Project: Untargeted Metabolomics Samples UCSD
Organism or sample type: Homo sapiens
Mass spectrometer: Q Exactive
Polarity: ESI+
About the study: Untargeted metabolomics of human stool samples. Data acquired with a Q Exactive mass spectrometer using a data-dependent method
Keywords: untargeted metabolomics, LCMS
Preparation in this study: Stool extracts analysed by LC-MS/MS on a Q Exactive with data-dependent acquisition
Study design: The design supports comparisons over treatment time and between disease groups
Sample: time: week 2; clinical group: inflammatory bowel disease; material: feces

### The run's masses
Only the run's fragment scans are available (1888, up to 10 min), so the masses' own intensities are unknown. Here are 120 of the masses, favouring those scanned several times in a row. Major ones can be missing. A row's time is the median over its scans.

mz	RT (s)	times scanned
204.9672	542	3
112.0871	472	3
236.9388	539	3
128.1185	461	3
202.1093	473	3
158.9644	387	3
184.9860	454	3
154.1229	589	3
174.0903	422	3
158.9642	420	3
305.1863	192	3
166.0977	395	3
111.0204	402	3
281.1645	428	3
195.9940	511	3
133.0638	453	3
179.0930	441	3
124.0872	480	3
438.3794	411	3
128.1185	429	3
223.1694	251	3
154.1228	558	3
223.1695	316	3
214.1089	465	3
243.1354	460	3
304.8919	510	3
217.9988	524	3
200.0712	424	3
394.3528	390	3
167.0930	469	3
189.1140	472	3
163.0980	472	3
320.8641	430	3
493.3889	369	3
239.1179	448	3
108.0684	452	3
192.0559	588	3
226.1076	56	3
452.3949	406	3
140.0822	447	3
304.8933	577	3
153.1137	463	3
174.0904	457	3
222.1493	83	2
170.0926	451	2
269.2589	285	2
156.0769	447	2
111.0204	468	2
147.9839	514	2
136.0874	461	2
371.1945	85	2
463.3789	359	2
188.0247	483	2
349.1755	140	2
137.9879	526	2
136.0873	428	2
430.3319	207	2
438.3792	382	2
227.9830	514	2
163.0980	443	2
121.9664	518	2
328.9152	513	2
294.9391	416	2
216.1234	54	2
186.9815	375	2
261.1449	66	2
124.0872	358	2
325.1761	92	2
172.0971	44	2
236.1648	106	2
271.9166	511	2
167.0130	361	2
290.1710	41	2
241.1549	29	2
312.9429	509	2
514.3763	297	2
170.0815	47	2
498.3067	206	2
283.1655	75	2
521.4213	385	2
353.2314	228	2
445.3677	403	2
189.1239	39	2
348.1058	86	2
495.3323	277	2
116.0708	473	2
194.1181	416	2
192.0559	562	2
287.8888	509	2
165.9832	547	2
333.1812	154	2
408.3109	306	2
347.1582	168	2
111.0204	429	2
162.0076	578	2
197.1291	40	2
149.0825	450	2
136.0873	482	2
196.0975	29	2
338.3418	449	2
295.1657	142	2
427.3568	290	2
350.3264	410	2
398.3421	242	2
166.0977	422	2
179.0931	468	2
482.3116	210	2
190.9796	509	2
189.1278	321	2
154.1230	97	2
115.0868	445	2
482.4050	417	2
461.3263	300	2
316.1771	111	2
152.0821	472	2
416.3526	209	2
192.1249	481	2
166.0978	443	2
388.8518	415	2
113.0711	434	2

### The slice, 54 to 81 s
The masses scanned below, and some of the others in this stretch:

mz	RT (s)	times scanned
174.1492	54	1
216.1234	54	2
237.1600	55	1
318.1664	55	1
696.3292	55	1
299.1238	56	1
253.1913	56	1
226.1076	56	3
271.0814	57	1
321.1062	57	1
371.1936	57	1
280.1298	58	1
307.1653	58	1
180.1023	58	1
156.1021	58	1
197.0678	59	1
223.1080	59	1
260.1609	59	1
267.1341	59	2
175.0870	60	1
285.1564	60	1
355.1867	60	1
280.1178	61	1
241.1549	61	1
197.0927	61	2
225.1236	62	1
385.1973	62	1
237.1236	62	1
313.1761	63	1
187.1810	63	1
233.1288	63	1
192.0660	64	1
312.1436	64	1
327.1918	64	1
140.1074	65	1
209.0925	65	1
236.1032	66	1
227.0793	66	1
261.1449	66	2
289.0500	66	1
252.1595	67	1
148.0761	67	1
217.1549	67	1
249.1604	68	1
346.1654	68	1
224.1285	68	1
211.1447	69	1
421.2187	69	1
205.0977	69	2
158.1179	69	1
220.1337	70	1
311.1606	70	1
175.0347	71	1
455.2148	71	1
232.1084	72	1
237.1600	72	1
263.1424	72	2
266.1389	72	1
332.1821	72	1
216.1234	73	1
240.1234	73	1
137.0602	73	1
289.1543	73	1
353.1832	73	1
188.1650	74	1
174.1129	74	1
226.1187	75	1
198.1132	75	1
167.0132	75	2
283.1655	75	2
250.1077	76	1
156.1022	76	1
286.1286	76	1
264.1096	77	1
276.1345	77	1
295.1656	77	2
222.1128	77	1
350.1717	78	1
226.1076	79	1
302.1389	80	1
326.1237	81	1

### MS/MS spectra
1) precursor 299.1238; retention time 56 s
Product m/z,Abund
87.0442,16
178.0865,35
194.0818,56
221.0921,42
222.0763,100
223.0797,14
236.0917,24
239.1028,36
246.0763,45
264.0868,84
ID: Best ion formula, uncertain: C13H19N2O6+. Confidence 0.74.
Possible structures for C13H15NO6 [M+NH4]+ (probability):
  O=C(O)CCc1cc(O)c2n(c1=O)C(C(=O)O)CCC2, p=0.16
  other, p=0.84

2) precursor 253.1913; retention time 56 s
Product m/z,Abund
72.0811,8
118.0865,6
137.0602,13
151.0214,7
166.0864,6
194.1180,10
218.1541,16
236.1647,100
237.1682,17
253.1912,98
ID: Best ion formula, uncertain: C14H25N2O2+. Confidence 0.86.

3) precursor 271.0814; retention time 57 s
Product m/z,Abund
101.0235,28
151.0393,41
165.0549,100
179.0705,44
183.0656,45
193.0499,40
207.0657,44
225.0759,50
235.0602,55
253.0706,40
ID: C12H15O7+ fits the precursor's mass; [M+H]+ of C12H14O7. Structure not assigned.

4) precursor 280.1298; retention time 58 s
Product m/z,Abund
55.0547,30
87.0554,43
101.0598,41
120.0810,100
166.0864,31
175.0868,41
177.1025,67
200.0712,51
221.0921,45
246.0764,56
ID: [M+H]+ of C13H17N3O4; probably asparaginyl-phenylalanine, NC(=O)CC(N)C(=O)NC(Cc1ccccc1)C(=O)O or a near isomer. Confidence 0.72.

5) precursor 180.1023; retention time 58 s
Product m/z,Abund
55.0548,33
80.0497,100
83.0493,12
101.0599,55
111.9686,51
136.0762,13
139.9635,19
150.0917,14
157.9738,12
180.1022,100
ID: Ion formula C10H14NO2+; adduct and structure open. Confidence 0.99.

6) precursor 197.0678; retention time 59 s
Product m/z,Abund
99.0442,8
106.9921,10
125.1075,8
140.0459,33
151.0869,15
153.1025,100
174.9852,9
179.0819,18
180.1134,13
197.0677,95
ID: C7H9N4O3+; most likely C7H8N4O3 as [M+H]+. No structure assigned.

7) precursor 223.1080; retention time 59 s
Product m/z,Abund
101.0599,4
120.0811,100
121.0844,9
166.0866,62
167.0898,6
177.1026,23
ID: [M+H]+, C11H14N2O3, NCC(=O)NC(Cc1ccccc1)C(=O)O, Glycyl-L-phenylalanine [level 2]. Belongs to Organic acids and derivatives / Carboxylic acids and derivatives.

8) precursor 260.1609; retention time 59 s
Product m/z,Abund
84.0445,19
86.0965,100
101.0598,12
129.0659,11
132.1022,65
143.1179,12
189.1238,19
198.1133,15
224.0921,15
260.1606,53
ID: C11H22N3O4+; most likely C11H21N3O4 as [M+H]+. No structure assigned. Confidence 0.97.

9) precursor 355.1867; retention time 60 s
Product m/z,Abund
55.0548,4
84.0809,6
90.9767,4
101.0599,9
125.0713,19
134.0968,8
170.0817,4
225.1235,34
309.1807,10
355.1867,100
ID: Best ion formula, uncertain: C17H27N2O6+. Confidence 0.83.
Possible structures for C17H26N2O6 [M+H]+ (probability):
  CC(C)(CO)C(O)C(=O)NCCC(=O)NCCc1ccc(O)c(O)c1, p=0.07
  CC(C)CC1C(=O)N2CCCC2C2(O)OC(C(=O)O)(C(C)C)C(=O)N12, p=0.03
  other, p=0.90

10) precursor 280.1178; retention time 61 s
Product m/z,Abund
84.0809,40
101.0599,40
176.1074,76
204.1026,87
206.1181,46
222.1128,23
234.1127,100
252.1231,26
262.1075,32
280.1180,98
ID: Best ion formula, uncertain: C14H18NO5+. Confidence 0.59.

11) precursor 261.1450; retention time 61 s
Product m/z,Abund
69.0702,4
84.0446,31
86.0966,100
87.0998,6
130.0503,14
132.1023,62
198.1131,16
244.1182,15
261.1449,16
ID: Putatively gamma-Glutamylleucine (C11H20N2O5, [M+H]+): OC(=O)C(CC(C)C)N=C(O)CCC(N)C(=O)O No standard was run, so an isomer is possible.

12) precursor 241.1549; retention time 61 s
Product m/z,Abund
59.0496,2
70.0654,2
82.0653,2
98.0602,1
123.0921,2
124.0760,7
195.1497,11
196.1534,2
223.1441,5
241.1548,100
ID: C12H21N2O3+; most likely C12H20N2O3 as [M+H]+. No structure assigned. Confidence 0.78.

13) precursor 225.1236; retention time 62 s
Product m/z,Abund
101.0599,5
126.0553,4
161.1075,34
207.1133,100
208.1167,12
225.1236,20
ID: Ion formula C11H17N2O3+; adduct and structure open. Confidence 1.00.

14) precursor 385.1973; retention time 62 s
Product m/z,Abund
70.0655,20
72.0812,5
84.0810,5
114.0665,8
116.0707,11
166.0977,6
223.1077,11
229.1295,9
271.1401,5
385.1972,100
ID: Small ions: 166.0977 C8H12N3O+, 116.0707 C5H10NO2+, 114.0665 C4H8N3O+, 72.0812 C4H10N+, 70.0655 C4H8N+.

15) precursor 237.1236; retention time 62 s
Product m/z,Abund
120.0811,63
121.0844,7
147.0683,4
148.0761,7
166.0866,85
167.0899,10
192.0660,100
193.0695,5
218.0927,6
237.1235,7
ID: Ion formula C12H17N2O3+; adduct and structure open. Confidence 1.00.
Possible structures for C12H16N2O3 [M+H]+ (probability):
  Ala-phe, CC(N)C(=O)NC(Cc1ccccc1)C(=O)O, p=0.29
  2-(ethylcarbamoylamino)-3-phenylpropanoic acid, CCNC(=O)NC(Cc1ccccc1)C(=O)O, p=0.08
  beta-Ala-Phe, NCCC(=O)NC(Cc1ccccc1)C(=O)O, p=0.03
  other, p=0.60

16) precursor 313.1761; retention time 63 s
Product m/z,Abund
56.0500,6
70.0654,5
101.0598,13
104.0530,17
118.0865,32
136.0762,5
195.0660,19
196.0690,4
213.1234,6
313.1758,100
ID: Best ion formula, uncertain: C15H25N2O5+. Confidence 0.59.

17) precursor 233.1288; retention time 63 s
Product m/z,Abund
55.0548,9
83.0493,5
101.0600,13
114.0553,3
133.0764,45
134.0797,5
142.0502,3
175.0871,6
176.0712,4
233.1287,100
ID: C13H17N2O2+; most likely C13H16N2O2 as [M+H]+. No structure assigned. Confidence 0.73.

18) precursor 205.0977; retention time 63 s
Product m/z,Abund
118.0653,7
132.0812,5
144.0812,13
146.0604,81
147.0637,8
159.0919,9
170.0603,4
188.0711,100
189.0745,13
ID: Neutral formula C11H12N2O2 ([M+H]+); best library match Tryptophan, SMILES NC(Cc1c[nH]c2ccccc12)C(=O)O. The spectrum does not separate it from O=C(O)CNCc1c[nH]c2ccccc12. Class: Organoheterocyclic compounds > Indoles and derivatives.

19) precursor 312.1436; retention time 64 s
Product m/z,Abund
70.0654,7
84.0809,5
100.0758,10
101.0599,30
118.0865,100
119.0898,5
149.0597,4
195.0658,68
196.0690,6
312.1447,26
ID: Best ion formula, uncertain: C15H22NO6+. Confidence 0.66.

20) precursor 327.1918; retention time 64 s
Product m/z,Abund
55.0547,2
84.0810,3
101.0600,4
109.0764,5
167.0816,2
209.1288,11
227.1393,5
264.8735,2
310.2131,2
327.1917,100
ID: Formula candidates: C16H27N2O5+ 0.32. Small ions: 167.0816 C8H11N2O2+, 109.0764 C6H9N2+, 101.0600 C5H9O2+, 84.0810 C5H10N+, 55.0547 C4H7+.

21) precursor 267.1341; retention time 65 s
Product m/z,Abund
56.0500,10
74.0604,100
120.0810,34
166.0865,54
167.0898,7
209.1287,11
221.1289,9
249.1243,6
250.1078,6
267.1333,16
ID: [M+H]+ of H-Thr-Phe-OH (C13H18N2O4); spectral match. CC(O)C(N)C(=O)NC(Cc1ccccc1)C(=O)O. Class: Organic acids and derivatives > Carboxylic acids and derivatives.

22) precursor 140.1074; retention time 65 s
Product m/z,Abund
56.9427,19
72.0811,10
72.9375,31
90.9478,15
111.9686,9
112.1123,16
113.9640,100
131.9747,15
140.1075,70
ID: Ion formula C8H14NO+; adduct and structure open. This ion alone may not settle the call. Much of the strong signal is not assigned to this ion.

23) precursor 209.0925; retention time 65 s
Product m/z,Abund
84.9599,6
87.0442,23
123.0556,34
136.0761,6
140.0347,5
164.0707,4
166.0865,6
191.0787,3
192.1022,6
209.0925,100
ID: Ion formula C10H13N2O3+; adduct and structure open. Confidence 0.91.

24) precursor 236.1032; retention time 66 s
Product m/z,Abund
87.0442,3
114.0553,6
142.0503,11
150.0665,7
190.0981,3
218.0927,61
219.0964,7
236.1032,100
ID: C11H14N3O3+; most likely C11H13N3O3 as [M+H]+. No structure assigned. Confidence 0.96. Likely class: Carboxylic acids and derivatives.
Possible structures for C11H13N3O3 [M+H]+ (probability):
  4-[(2-oxo-1,3-dihydrobenzimidazol-5-yl)amino]butanoic acid, O=C(O)CCCNc1ccc2[nH]c(=O)[nH]c2c1, p=0.49
  other, p=0.51

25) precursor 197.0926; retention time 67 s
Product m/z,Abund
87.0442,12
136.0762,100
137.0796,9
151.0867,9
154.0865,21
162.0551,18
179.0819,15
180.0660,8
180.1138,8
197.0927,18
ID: Ion formula C9H13N2O3+; adduct and structure open. Confidence 0.99.

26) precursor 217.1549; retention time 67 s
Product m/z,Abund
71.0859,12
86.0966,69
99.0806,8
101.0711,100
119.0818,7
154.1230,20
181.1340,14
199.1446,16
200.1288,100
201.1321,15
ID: C10H21N2O3+; most likely C10H20N2O3 as [M+H]+. No structure assigned. Confidence 0.98.
Possible structures for C10H20N2O3 [M+H]+ (probability):
  CCCCCC(=O)NC(CCN)C(=O)O (in silico), p=0.21
  other, p=0.79

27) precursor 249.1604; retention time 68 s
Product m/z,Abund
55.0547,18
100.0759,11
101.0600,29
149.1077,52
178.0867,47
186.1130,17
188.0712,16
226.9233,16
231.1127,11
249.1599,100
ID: Best ion formula, uncertain: C14H21N2O2+. This ion alone may not settle the call. Confidence 0.53.

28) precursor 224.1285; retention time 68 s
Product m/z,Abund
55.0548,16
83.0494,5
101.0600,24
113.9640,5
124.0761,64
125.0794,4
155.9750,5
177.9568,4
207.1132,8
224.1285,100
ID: Ion formula C12H18NO3+; adduct and structure open. Confidence 0.99.

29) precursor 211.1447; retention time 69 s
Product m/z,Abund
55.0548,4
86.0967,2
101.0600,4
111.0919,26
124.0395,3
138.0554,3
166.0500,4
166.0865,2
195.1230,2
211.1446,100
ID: Ion formula C11H19N2O2+; adduct and structure open. Confidence 0.94.

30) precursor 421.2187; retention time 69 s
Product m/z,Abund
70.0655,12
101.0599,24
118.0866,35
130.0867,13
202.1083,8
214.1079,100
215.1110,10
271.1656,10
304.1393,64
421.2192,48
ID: Formula candidates: C18H33N2O9+ 0.43. Small ions: 130.0867 C6H12NO2+, 118.0866 C5H12NO2+, 101.0599 C5H9O2+, 70.0655 C4H8N+.

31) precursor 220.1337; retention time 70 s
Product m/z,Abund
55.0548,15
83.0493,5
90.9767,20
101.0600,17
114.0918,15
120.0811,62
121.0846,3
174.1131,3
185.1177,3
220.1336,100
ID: Ion formula C13H18NO2+; adduct and structure open. Confidence 0.95.

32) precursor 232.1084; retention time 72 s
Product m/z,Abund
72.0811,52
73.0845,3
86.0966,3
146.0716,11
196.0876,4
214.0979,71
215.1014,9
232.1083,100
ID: C12H14N3O2+; most likely C12H13N3O2 as [M+H]+. No structure assigned. Confidence 0.85.

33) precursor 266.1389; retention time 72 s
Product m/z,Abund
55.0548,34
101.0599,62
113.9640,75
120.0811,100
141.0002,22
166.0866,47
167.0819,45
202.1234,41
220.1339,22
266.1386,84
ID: Ion formula C14H20NO4+; adduct and structure open. Confidence 1.00. Likely class: Carboxylic acids and derivatives.

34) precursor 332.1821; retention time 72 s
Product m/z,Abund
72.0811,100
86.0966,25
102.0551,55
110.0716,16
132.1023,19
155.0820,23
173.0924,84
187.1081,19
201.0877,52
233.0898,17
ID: C14H26N3O6+; most likely C14H25N3O6 as [M+H]+. No structure assigned. Confidence 0.97.

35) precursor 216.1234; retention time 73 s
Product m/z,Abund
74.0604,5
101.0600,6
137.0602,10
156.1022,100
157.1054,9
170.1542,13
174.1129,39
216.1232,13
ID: Ion formula C10H18NO4+; adduct and structure open. Confidence 1.00.

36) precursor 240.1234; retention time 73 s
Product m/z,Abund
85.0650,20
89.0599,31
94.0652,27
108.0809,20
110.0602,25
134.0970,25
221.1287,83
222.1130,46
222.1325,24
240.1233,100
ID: Best ion formula, uncertain: C12H18NO4+. Confidence 0.80.
Possible structures for C12H17NO4 [M+H]+ (probability):
  1-(5-carboxypentyl)pyrraline, O=Cc1ccc(CO)n1CCCCCC(=O)O, p=0.07
  O=C1C(O)C23CCCOC2OCC32CCCN12, p=0.04
  Cc1ccc2n1CC1(CC(O)C(CO)O1)OC2, p=0.03
  other, p=0.86

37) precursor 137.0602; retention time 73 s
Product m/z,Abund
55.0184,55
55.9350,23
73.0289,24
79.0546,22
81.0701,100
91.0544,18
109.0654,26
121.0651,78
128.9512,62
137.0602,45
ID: Ion formula C8H9O2+; adduct and structure open. Confidence 0.96.
Possible structures (probability):
  hexahydrophthalic anhydride, O=C1OC(=O)C2CCCCC12 as [M+H-H2O]+, p=0.22
  Phenylacetic acid, O=C(O)Cc1ccccc1 as [M+H]+, p=0.04
  other, p=0.74

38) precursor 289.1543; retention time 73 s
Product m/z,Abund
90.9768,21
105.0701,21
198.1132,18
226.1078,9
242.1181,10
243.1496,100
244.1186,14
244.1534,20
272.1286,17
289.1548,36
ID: C16H21N2O3+; most likely C16H20N2O3 as [M+H]+. No structure assigned. Confidence 0.82.

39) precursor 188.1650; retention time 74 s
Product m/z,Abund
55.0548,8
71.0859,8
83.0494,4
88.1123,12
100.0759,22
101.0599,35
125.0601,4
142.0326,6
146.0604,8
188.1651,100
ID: C10H22NO2+; most likely C10H21NO2 as [M+H]+. No structure assigned. Confidence 0.97.
Possible structures for C10H21NO2 [M+H]+ (probability):
  5-(pentan-2-ylamino)pentanoic acid, CCCC(C)NCCCCC(=O)O, p=0.05
  3-methyl-2-(pentan-2-ylamino)butanoic acid, CCCC(C)NC(C(=O)O)C(C)C, p=0.05
  other, p=0.90

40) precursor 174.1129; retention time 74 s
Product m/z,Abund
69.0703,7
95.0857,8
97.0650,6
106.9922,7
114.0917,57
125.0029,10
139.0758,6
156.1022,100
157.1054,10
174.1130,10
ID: Ion formula C8H16NO3+; adduct and structure open. Confidence 0.99.

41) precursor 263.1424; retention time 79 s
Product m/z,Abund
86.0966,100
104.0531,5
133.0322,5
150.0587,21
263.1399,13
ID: [M+H]+ of C11H22N2O3S; probably Leu-met, CSCCC(NC(=O)C(N)CC(C)C)C(=O)O or a near isomer. Confidence 0.74.
Possible structures for C11H22N2O3S [M+H]+ (probability):
  Leu-met, CSCCC(NC(=O)C(N)CC(C)C)C(=O)O, p=0.25
  H-Ile-Met-OH, CCC(C)C(N)C(=O)NC(CCSC)C(=O)O, p=0.07
  other, p=0.68

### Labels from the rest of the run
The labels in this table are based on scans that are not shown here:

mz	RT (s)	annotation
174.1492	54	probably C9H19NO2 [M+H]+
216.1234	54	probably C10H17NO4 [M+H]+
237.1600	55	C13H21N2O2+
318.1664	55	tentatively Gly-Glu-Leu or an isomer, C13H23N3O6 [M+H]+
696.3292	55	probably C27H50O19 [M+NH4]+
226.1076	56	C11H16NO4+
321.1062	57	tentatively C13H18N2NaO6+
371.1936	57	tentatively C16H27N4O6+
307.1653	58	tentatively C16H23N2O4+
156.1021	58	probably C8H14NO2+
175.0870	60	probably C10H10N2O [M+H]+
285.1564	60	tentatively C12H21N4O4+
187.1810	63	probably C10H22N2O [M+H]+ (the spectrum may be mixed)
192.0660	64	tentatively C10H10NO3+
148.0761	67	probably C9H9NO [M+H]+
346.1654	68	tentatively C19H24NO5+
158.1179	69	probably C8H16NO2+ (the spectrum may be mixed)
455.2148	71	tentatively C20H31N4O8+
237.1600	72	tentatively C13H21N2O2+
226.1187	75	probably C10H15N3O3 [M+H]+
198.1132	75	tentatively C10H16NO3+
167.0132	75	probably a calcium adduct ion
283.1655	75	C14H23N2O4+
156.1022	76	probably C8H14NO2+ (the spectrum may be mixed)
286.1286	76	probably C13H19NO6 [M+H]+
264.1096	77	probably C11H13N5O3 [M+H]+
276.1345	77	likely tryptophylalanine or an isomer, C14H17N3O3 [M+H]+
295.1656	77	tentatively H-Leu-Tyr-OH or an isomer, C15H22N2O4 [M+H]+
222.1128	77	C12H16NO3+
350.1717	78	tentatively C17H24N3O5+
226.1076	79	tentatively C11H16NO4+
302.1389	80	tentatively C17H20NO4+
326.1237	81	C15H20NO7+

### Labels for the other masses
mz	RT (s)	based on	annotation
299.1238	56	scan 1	tentatively C13H19N2O6+
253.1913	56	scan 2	tentatively C14H25N2O2+
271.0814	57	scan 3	probably C12H14O7 [M+H]+
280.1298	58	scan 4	likely asparaginyl-phenylalanine or an isomer, C13H17N3O4 [M+H]+
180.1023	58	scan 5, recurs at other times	C10H14NO2+ (perhaps background, or a peak's tail)
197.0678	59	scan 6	probably C7H8N4O3 [M+H]+
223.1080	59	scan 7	putatively Glycyl-L-phenylalanine, C11H14N2O3 [M+H]+
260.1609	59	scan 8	probably C11H21N3O4 [M+H]+
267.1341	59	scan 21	putatively H-Thr-Phe-OH, C13H18N2O4 [M+H]+
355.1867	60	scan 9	tentatively C17H27N2O6+
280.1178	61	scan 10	tentatively C14H18NO5+
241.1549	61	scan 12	probably C12H20N2O3 [M+H]+
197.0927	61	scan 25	C9H13N2O3+
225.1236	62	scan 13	C11H17N2O3+
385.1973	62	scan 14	unassigned
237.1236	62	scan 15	C12H17N2O3+
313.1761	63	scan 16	tentatively C15H25N2O5+
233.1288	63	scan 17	probably C13H16N2O2 [M+H]+
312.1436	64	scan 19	tentatively C15H22NO6+
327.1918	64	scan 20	unassigned
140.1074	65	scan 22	probably C8H14NO+ (the spectrum may be mixed)
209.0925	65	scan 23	C10H13N2O3+
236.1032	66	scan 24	probably C11H13N3O3 [M+H]+
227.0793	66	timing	probably [M+Na]+ of the molecule that gives 205.0977 (putatively Tryptophan or an isomer)
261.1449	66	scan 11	putatively gamma-Glutamylleucine or an isomer, C11H20N2O5 [M+H]+
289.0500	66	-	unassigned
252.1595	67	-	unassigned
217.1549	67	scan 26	probably C10H20N2O3 [M+H]+
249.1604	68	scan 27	tentatively C14H21N2O2+
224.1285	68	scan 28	C12H18NO3+
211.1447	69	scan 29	C11H19N2O2+
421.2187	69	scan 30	unassigned
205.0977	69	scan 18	putatively Tryptophan or an isomer, C11H12N2O2 [M+H]+
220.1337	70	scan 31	C13H18NO2+
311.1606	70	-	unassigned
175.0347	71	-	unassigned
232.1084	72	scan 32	probably C12H13N3O2 [M+H]+
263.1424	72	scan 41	likely Leu-met or an isomer, C11H22N2O3S [M+H]+
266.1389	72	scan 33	C14H20NO4+
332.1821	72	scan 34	probably C14H25N3O6 [M+H]+
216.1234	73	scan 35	C10H18NO4+
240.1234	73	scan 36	tentatively C12H18NO4+
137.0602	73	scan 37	C8H9O2+
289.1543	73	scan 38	probably C16H20N2O3 [M+H]+
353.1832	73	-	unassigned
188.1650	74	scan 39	probably C10H21NO2 [M+H]+
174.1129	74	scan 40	C8H16NO3+
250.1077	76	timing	probably [M+H-2H2O]+ of the molecule that gives 286.1286 (C13H19NO6)

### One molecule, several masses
- At 69 s, 2 masses probably come from one molecule, putatively Tryptophan or an isomer (C11H12N2O2): 205.0977 [M+H]+ and 227.0793 [M+Na]+.
- At 76 s, 2 masses probably come from one molecule, C13H19NO6: 286.1286 [M+H]+ and 250.1077 [M+H-2H2O]+.